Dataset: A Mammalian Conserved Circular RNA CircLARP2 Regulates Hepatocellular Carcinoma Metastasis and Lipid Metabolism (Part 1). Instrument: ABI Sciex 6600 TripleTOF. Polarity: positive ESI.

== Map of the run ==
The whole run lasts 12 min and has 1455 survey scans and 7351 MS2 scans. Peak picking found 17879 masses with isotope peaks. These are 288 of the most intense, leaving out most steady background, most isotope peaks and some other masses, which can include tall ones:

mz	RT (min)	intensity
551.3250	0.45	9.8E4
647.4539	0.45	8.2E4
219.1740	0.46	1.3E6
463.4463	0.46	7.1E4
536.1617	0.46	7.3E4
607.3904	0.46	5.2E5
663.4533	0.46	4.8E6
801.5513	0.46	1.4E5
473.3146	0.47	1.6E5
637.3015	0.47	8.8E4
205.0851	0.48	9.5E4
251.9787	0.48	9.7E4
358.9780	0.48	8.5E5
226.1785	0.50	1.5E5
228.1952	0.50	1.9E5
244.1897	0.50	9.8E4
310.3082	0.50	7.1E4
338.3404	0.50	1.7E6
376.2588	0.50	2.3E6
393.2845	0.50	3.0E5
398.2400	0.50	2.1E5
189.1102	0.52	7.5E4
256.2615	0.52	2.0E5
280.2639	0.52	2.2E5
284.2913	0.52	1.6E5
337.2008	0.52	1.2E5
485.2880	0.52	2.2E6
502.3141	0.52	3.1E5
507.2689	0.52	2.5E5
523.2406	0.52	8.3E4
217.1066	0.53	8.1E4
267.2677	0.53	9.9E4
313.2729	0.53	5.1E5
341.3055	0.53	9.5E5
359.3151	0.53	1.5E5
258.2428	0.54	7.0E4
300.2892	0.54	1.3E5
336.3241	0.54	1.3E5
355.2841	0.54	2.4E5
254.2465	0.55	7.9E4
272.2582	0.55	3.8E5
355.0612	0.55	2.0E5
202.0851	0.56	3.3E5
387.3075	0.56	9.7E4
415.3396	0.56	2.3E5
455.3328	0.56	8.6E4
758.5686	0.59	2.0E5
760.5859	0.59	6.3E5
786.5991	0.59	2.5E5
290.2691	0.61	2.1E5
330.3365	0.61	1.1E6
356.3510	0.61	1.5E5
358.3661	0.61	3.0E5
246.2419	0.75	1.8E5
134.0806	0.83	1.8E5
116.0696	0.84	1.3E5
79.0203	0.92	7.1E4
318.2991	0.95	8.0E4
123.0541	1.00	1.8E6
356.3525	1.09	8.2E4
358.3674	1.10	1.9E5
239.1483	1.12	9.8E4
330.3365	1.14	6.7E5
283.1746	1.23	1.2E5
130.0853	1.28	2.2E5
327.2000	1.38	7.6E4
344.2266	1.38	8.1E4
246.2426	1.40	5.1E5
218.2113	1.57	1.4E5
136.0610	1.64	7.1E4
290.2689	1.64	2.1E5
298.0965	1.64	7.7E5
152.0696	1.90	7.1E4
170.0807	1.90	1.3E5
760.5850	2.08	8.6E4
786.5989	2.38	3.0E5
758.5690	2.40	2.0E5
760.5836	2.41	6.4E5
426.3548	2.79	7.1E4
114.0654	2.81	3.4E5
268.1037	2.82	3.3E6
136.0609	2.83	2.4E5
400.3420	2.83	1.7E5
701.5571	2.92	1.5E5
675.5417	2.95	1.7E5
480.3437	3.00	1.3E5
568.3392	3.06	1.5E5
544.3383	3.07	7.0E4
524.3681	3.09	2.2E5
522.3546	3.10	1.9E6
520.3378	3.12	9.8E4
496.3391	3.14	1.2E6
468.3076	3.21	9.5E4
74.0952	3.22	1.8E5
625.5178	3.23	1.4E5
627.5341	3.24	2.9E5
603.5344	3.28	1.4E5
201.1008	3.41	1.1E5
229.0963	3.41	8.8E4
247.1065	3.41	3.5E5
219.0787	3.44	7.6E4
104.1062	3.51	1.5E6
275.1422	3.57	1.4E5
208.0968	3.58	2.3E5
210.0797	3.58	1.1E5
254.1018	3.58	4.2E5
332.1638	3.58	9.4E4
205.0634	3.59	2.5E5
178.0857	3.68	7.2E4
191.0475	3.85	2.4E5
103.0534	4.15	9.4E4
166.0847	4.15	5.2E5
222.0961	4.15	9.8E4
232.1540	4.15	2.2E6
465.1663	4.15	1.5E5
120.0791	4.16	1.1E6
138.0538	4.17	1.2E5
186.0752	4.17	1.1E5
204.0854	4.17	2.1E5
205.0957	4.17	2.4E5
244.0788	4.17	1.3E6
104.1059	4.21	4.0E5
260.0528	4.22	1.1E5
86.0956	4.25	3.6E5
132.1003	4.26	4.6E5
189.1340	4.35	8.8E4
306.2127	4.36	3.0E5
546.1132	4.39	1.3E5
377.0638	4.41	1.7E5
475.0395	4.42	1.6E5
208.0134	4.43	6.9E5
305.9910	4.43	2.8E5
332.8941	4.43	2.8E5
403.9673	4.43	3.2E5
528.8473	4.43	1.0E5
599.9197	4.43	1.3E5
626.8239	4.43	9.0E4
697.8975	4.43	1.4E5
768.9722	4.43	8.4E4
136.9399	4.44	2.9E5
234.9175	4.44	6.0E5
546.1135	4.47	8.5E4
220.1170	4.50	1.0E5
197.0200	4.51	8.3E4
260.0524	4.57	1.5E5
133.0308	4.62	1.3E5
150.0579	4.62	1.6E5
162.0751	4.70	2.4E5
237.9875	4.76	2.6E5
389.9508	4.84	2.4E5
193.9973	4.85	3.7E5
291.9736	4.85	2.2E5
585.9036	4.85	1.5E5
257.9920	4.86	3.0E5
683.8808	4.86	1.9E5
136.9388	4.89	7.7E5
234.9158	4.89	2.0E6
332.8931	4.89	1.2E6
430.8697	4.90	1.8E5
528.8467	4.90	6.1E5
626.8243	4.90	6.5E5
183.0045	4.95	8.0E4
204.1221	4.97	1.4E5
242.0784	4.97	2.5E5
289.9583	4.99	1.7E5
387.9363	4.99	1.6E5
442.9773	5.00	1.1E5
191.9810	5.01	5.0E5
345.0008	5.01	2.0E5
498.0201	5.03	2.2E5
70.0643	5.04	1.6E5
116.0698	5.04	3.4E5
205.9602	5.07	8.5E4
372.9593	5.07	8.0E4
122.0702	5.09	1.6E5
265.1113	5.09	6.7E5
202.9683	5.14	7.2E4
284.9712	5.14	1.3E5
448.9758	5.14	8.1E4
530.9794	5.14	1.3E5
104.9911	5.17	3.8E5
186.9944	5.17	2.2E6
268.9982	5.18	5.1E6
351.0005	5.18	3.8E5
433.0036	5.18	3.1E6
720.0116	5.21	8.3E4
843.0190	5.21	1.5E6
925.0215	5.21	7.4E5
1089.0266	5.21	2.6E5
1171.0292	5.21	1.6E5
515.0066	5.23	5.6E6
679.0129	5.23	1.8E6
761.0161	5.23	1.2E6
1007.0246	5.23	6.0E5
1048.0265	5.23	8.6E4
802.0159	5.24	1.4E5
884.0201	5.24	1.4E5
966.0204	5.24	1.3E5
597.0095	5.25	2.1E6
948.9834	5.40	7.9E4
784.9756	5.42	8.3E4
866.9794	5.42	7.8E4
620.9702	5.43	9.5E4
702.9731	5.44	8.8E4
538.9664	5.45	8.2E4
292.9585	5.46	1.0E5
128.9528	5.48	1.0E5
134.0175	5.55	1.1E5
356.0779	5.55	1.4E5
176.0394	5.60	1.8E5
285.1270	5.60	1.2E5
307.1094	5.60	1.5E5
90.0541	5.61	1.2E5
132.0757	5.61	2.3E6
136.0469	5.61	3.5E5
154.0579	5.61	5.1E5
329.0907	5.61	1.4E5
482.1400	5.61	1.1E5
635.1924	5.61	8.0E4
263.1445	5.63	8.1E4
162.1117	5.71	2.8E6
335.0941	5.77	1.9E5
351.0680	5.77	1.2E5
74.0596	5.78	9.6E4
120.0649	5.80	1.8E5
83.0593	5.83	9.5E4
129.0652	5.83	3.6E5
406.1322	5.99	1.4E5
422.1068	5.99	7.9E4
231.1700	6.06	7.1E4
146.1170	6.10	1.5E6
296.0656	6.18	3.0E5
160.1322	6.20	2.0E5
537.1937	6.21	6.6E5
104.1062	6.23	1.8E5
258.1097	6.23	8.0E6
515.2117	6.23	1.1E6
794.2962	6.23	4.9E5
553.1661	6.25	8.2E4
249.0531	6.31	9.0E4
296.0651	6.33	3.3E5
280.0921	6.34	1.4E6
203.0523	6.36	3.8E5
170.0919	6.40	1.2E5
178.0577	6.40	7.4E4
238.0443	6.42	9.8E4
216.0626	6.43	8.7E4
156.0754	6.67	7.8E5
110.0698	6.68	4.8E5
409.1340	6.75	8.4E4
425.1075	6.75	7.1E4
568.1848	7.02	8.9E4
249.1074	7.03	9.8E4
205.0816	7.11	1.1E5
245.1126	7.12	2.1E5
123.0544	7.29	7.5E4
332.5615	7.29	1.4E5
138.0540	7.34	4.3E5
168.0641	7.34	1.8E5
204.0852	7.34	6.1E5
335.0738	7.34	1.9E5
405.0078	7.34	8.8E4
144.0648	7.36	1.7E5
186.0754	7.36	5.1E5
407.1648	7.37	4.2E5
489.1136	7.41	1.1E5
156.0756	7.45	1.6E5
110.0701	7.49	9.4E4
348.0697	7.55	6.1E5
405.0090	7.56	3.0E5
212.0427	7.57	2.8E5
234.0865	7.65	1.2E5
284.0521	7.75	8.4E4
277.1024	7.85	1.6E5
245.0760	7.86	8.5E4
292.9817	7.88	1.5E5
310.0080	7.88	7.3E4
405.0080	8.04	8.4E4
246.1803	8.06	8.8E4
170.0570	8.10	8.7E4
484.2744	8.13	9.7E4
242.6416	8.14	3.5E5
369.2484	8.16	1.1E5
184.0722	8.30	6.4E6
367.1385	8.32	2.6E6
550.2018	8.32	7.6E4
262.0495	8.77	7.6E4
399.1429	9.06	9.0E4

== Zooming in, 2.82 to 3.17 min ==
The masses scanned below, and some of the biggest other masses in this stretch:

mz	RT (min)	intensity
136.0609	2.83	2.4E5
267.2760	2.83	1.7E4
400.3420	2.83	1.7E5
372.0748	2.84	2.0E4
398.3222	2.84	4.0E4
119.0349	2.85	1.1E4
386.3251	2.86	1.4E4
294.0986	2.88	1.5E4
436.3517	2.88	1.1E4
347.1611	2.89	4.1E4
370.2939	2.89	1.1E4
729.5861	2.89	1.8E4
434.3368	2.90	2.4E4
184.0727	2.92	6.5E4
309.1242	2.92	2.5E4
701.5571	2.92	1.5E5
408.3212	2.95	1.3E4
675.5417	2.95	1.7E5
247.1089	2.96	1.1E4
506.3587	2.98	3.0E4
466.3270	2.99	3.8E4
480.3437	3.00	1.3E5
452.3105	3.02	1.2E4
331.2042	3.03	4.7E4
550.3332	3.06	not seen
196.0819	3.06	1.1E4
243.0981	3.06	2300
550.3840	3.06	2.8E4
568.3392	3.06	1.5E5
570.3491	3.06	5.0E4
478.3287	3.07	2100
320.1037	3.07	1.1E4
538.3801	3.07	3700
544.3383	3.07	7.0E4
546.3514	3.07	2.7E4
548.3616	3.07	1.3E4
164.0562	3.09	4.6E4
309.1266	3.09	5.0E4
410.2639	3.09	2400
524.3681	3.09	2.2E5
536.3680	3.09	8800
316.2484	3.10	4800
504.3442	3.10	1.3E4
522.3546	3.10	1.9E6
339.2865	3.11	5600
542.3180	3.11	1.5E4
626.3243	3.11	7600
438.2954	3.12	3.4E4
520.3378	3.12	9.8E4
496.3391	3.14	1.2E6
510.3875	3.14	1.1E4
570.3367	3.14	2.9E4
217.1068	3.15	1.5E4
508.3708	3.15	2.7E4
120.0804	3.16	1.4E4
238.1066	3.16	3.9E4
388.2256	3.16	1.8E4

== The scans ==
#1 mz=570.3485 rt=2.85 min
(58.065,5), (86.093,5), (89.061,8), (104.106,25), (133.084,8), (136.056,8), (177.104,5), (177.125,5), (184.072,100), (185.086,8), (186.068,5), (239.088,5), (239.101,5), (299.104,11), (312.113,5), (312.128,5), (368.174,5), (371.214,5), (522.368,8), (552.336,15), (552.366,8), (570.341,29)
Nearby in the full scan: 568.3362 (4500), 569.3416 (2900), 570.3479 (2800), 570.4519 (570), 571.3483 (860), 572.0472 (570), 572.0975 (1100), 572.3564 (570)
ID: A weak lead: LPC 22:6, C30H50NO7P, [M+H]+. What was isolated is the M+2 isotope of that ion.

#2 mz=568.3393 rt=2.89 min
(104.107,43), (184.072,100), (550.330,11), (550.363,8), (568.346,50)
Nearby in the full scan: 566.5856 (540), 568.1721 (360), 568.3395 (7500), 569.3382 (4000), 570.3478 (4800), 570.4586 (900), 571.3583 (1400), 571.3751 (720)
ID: [M+H]+ of LPC 22:6, C30H50NO7P (rule-based lipid annotation). The chain is known only by its carbons and double bonds.
Annotated peaks:
104.107 C5H14NO+
184.072 C5H15NO4P+
550.330 C30H49NO6P+ (loss of H2O)

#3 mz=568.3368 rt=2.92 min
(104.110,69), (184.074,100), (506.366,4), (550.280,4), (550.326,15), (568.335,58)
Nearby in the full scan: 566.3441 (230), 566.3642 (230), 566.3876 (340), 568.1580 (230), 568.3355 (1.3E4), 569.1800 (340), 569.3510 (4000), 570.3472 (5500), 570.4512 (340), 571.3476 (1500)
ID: Lipid LPC 22:6 (C30H50NO7P, [M+H]+), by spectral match. Double-bond position and branching are not determined.
Annotated peaks:
550.326 C30H49NO6P+ (loss of H2O)
568.335 C30H51NO7P+ precursor

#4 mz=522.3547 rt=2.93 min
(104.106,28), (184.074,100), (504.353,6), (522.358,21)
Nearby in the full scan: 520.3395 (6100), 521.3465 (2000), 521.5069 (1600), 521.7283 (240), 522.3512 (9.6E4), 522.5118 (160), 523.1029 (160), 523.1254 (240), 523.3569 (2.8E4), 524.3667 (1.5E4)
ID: Fragments are those of a lysophosphatidylcholine. Mass fits LPC 18:1, C26H52NO7P, as [M+H]+. Double-bond position and branching are not determined.
Annotated peaks:
104.106 C5H14NO+
522.358 C26H53NO7P+ precursor

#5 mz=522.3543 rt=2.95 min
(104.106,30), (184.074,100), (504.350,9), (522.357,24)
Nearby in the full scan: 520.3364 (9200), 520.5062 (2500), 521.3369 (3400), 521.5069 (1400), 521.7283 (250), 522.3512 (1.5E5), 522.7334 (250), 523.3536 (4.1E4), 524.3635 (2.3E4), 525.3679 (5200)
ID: lysophosphatidylcholine; LPC 18:1; C26H52NO7P; [M+H]+. The chain is known only by its carbons and double bonds.
Annotated peaks:
104.106 C5H14NO+
522.357 C26H53NO7P+ precursor

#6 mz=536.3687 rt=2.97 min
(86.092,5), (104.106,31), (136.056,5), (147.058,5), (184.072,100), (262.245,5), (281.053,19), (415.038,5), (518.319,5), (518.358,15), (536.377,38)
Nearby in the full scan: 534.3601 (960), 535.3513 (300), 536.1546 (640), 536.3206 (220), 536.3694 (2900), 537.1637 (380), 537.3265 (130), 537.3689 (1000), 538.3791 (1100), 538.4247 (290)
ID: [M+H]+ of LPC 19:1, C27H54NO7P (rule-based lipid annotation).
Annotated peaks:
104.106 C5H14NO+
184.072 C5H15NO4P+
518.358 C27H53NO6P+ (loss of H2O)

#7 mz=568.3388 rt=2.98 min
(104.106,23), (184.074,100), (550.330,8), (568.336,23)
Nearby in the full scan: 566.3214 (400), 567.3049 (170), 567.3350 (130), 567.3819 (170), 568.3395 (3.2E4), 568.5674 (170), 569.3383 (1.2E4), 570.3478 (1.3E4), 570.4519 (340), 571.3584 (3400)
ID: Fragments are those of a lysophosphatidylcholine. Mass fits LPC 22:6, C30H50NO7P, as [M+H]+. Double-bond position and branching are not determined.
Annotated peaks:
104.106 C5H14NO+
550.330 C30H49NO6P+ (loss of H2O)
568.336 C30H51NO7P+ precursor

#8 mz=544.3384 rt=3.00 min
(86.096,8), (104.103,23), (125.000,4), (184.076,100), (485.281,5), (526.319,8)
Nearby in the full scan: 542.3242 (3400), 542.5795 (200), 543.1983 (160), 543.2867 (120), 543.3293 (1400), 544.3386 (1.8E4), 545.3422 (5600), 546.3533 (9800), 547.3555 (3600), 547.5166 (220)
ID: Appears at about the same time as scan 4, and together they fit one molecule, C26H52NO7P, as [M+H]+ there and [M+Na]+ here. That would make the ion C26H52NNaO7P+.
Annotated peaks:
86.096 C5H12N+
184.076 C12H10NO+

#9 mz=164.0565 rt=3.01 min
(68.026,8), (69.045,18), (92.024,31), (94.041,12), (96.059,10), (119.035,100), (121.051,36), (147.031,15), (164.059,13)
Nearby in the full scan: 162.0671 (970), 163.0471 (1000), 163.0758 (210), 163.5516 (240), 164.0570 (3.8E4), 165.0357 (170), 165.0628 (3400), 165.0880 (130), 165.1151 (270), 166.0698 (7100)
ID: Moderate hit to Pterin, N=c1nc(O)c2nccnc2[nH]1; C6H5N5O as [M+H]+. The formula is firmer than the structure.
Annotated peaks:
69.045 C3H5N2+ (loss of C3HN3O)
92.024 C4H2N3+ (loss of C2H4N2O)
119.035 C5H3N4+ (loss of CH3NO)

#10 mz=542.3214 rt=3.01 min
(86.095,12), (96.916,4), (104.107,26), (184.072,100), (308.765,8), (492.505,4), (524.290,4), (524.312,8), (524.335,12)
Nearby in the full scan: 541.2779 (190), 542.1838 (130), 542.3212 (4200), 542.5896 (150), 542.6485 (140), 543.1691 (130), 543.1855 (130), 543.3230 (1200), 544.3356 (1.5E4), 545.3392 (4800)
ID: Likely the lipid LPC 20:5 (C28H48NO7P, [M+H]+).
Annotated peaks:
104.107 C5H14NO+
184.072 C5H15NO4P+
524.312 C28H47NO6P+ (loss of H2O)

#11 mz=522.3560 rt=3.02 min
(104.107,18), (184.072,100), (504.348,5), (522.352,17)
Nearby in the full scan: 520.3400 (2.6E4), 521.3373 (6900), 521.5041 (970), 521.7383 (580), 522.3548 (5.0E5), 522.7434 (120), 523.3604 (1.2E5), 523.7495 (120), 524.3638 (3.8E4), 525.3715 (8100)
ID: The ion is C26H53NO7P+. Likely class: Glycerophospholipids.
Annotated peaks:
104.107 C5H14NO+
184.072 C5H15NO4P+
504.348 C26H51NO6P+ (loss of H2O)
522.352 C26H53NO7P+ precursor

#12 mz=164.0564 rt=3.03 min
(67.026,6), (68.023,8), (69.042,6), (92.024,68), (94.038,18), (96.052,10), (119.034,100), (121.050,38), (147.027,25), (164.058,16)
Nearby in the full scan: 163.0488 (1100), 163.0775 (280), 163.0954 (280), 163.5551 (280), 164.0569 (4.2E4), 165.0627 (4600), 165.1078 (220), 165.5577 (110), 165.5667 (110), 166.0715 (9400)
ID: Tentative: Pterin (C6H5N5O, [M+H]+), N=c1nc(O)c2nccnc2[nH]1, or a close isomer.
Annotated peaks:
92.024 C4H2N3+ (loss of C2H4N2O)
119.034 C5H3N4+ (loss of CH3NO)
164.058 C6H6N5O+ precursor

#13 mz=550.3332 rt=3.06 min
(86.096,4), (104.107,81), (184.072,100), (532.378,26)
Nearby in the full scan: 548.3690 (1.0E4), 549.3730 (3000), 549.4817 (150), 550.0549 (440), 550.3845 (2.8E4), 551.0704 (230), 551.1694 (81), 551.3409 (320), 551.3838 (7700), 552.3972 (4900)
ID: Tentative composition C30H49NO6P+. This ion alone may not settle the call.
Annotated peaks:
86.096 C5H12N+
104.107 C5H14NO+
184.072 C5H15NO4P+

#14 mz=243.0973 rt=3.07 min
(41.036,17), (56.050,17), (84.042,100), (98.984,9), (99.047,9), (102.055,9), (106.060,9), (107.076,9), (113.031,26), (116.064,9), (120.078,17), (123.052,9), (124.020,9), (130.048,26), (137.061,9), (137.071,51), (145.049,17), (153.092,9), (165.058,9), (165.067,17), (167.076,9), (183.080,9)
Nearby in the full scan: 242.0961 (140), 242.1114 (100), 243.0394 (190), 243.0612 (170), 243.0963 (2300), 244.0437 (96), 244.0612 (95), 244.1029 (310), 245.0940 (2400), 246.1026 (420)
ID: By mass alone: 102.055 C4H8NO2+, 56.050 C3H6N+.

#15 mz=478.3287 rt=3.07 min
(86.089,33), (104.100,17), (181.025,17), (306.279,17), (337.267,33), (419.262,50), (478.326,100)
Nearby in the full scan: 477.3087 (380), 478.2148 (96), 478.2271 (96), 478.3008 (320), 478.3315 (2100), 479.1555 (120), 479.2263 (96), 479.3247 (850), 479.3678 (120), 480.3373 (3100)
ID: The ion is C24H49NO6P+. This scan alone may not settle the call.

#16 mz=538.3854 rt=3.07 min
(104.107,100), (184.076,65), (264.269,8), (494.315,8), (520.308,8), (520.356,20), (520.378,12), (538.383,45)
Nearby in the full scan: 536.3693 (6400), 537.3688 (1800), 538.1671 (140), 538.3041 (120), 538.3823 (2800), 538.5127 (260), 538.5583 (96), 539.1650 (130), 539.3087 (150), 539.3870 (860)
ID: A weak lead: LPC 19:0, C27H56NO7P, [M+H]+.
Annotated peaks:
104.107 C5H14NO+
184.076 C12H10NO+
264.269 C18H34N+
520.378 C27H55NO6P+ (loss of H2O)
538.383 C27H57NO7P+ precursor

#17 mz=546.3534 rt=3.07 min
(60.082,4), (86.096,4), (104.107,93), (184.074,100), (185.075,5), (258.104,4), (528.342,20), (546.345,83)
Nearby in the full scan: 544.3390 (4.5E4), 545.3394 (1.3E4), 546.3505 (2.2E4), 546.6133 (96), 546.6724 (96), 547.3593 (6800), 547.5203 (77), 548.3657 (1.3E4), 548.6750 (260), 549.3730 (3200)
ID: Level 3: LPC 20:3 | C28H52NO7P | [M+H]+. Double-bond position and branching are not determined.
Annotated peaks:
60.082 C3H10N+
86.096 C5H12N+
104.107 C5H14NO+
528.342 C28H51NO6P+ (loss of H2O)

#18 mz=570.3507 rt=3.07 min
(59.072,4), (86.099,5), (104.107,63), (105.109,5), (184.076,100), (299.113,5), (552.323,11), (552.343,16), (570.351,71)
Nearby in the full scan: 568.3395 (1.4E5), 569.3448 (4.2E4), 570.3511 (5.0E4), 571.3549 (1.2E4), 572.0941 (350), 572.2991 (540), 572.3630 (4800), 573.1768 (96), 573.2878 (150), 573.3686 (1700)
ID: A weak lead: LPC 22:6, C30H50NO7P, [M+H]+. What was isolated is the M+2 isotope of that ion.

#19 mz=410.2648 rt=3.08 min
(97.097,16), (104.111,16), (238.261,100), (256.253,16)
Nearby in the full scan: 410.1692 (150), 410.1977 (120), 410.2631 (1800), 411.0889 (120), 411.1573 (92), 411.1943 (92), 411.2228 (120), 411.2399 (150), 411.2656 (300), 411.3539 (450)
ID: Tentative composition C19H41NO6P+. This scan alone may not settle the call.

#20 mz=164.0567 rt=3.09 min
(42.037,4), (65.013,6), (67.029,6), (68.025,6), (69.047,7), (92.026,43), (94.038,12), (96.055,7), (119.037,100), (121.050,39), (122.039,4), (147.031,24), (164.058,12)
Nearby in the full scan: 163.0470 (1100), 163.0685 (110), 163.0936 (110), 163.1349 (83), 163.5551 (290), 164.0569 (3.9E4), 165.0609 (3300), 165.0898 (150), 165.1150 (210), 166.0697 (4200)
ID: Pterin, Nc1nc(O)c2nccnc2n1; C6H5N5O, [M+H]+. No standard was run.

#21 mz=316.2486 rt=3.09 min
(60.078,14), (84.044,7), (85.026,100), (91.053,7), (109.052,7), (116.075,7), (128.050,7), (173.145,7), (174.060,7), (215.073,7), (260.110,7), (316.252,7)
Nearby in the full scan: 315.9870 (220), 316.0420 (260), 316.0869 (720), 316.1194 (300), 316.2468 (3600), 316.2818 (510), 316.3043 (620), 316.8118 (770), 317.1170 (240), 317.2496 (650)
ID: Tentative composition C17H34NO4+. Some main peaks are unassigned, so the spectrum may be mixed. The spectrum may be mixed.

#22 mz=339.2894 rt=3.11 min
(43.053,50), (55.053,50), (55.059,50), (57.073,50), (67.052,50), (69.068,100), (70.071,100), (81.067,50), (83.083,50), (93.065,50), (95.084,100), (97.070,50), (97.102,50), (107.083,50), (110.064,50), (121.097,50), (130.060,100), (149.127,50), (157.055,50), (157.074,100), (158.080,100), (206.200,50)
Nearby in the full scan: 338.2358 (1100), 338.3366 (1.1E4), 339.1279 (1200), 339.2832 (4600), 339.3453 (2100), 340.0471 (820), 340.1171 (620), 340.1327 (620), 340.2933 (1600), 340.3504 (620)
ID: Tentative composition C21H39O3+. Some main peaks are unassigned, so the spectrum may be mixed.

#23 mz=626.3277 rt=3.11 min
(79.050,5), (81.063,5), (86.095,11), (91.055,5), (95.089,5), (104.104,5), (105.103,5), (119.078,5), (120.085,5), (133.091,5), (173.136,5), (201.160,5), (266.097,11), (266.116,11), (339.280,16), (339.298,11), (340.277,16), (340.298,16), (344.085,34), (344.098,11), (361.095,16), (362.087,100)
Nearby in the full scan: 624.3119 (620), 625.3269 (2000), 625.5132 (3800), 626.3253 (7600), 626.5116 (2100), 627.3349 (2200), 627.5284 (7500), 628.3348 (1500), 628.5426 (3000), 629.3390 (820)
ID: By mass alone: 105.103 C4H13N2O+, 91.055 C7H7+.

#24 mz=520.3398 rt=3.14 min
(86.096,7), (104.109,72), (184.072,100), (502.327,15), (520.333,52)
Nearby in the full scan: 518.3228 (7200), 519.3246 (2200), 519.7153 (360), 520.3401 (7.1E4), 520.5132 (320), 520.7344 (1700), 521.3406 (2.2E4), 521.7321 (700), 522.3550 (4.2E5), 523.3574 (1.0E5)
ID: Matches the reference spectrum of LPC 18:2: C26H50NO7P, ion [M+H]+. Double-bond position and branching are not determined.
Annotated peaks:
86.096 C5H12N+
184.072 C5H15NO4P+
502.327 C26H49NO6P+ (loss of H2O)
520.333 C26H51NO7P+ precursor

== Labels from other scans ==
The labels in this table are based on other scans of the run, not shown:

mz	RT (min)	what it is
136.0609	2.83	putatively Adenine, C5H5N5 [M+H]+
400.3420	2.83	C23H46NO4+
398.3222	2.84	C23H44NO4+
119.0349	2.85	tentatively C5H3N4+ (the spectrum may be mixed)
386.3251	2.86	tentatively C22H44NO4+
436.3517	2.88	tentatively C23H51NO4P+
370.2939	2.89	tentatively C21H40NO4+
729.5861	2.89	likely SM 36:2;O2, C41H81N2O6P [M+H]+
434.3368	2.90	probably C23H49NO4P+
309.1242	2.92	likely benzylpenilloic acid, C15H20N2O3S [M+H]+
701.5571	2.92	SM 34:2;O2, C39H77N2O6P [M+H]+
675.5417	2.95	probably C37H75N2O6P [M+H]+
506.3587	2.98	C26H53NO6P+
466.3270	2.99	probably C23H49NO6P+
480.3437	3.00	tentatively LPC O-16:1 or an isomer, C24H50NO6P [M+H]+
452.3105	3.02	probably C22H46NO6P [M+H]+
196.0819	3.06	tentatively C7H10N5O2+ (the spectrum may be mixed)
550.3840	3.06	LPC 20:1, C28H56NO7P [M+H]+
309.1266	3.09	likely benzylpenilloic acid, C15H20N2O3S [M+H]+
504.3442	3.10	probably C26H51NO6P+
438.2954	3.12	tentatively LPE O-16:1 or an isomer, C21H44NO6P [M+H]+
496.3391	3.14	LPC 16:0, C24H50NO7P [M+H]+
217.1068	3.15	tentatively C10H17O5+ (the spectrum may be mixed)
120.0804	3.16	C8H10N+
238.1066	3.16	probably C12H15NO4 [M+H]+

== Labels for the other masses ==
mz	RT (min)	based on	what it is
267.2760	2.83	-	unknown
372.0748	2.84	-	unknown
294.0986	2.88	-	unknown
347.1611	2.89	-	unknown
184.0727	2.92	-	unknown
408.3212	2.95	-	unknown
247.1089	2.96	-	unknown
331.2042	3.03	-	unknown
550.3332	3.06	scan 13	tentatively C30H49NO6P+ (not in the survey scan, so doubtful)
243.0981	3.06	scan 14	unknown
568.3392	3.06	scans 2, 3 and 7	LPC 22:6, C30H50NO7P [M+H]+
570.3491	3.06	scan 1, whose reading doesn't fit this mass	unknown
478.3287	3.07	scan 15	probably C24H49NO6P+
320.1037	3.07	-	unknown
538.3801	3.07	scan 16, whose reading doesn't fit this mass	unknown
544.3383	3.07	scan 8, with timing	probably [M+Na]+ of the molecule that gives 522.3546 (LPC 18:1)
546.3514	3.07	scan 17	LPC 20:3, C28H52NO7P [M+H]+
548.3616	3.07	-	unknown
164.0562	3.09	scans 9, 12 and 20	likely Pterin, C6H5N5O [M+H]+
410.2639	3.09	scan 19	tentatively C19H41NO6P+
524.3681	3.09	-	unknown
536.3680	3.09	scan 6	LPC 19:1, C27H54NO7P [M+H]+
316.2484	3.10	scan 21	tentatively C17H34NO4+ (the spectrum may be mixed)
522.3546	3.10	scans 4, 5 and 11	LPC 18:1, C26H52NO7P [M+H]+
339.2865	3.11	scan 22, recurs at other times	tentatively C21H39O3+ (the spectrum may be mixed) (perhaps background, or a peak's tail)
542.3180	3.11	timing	probably [M+Na]+ of the molecule that gives 520.3378 (putatively LPC 18:2)
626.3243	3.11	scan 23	unknown
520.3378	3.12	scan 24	putatively LPC 18:2, C26H50NO7P [M+H]+
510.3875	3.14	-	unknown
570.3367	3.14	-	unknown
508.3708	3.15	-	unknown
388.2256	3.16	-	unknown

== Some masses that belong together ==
- At 3.10 min, 2 masses probably come from one molecule, LPC 18:1 (C26H52NO7P): 522.3546 [M+H]+ and 544.3383 [M+Na]+.
- At 3.12 min, 2 masses probably come from one molecule, putatively LPC 18:2 (C26H50NO7P): 520.3378 [M+H]+ and 542.3180 [M+Na]+.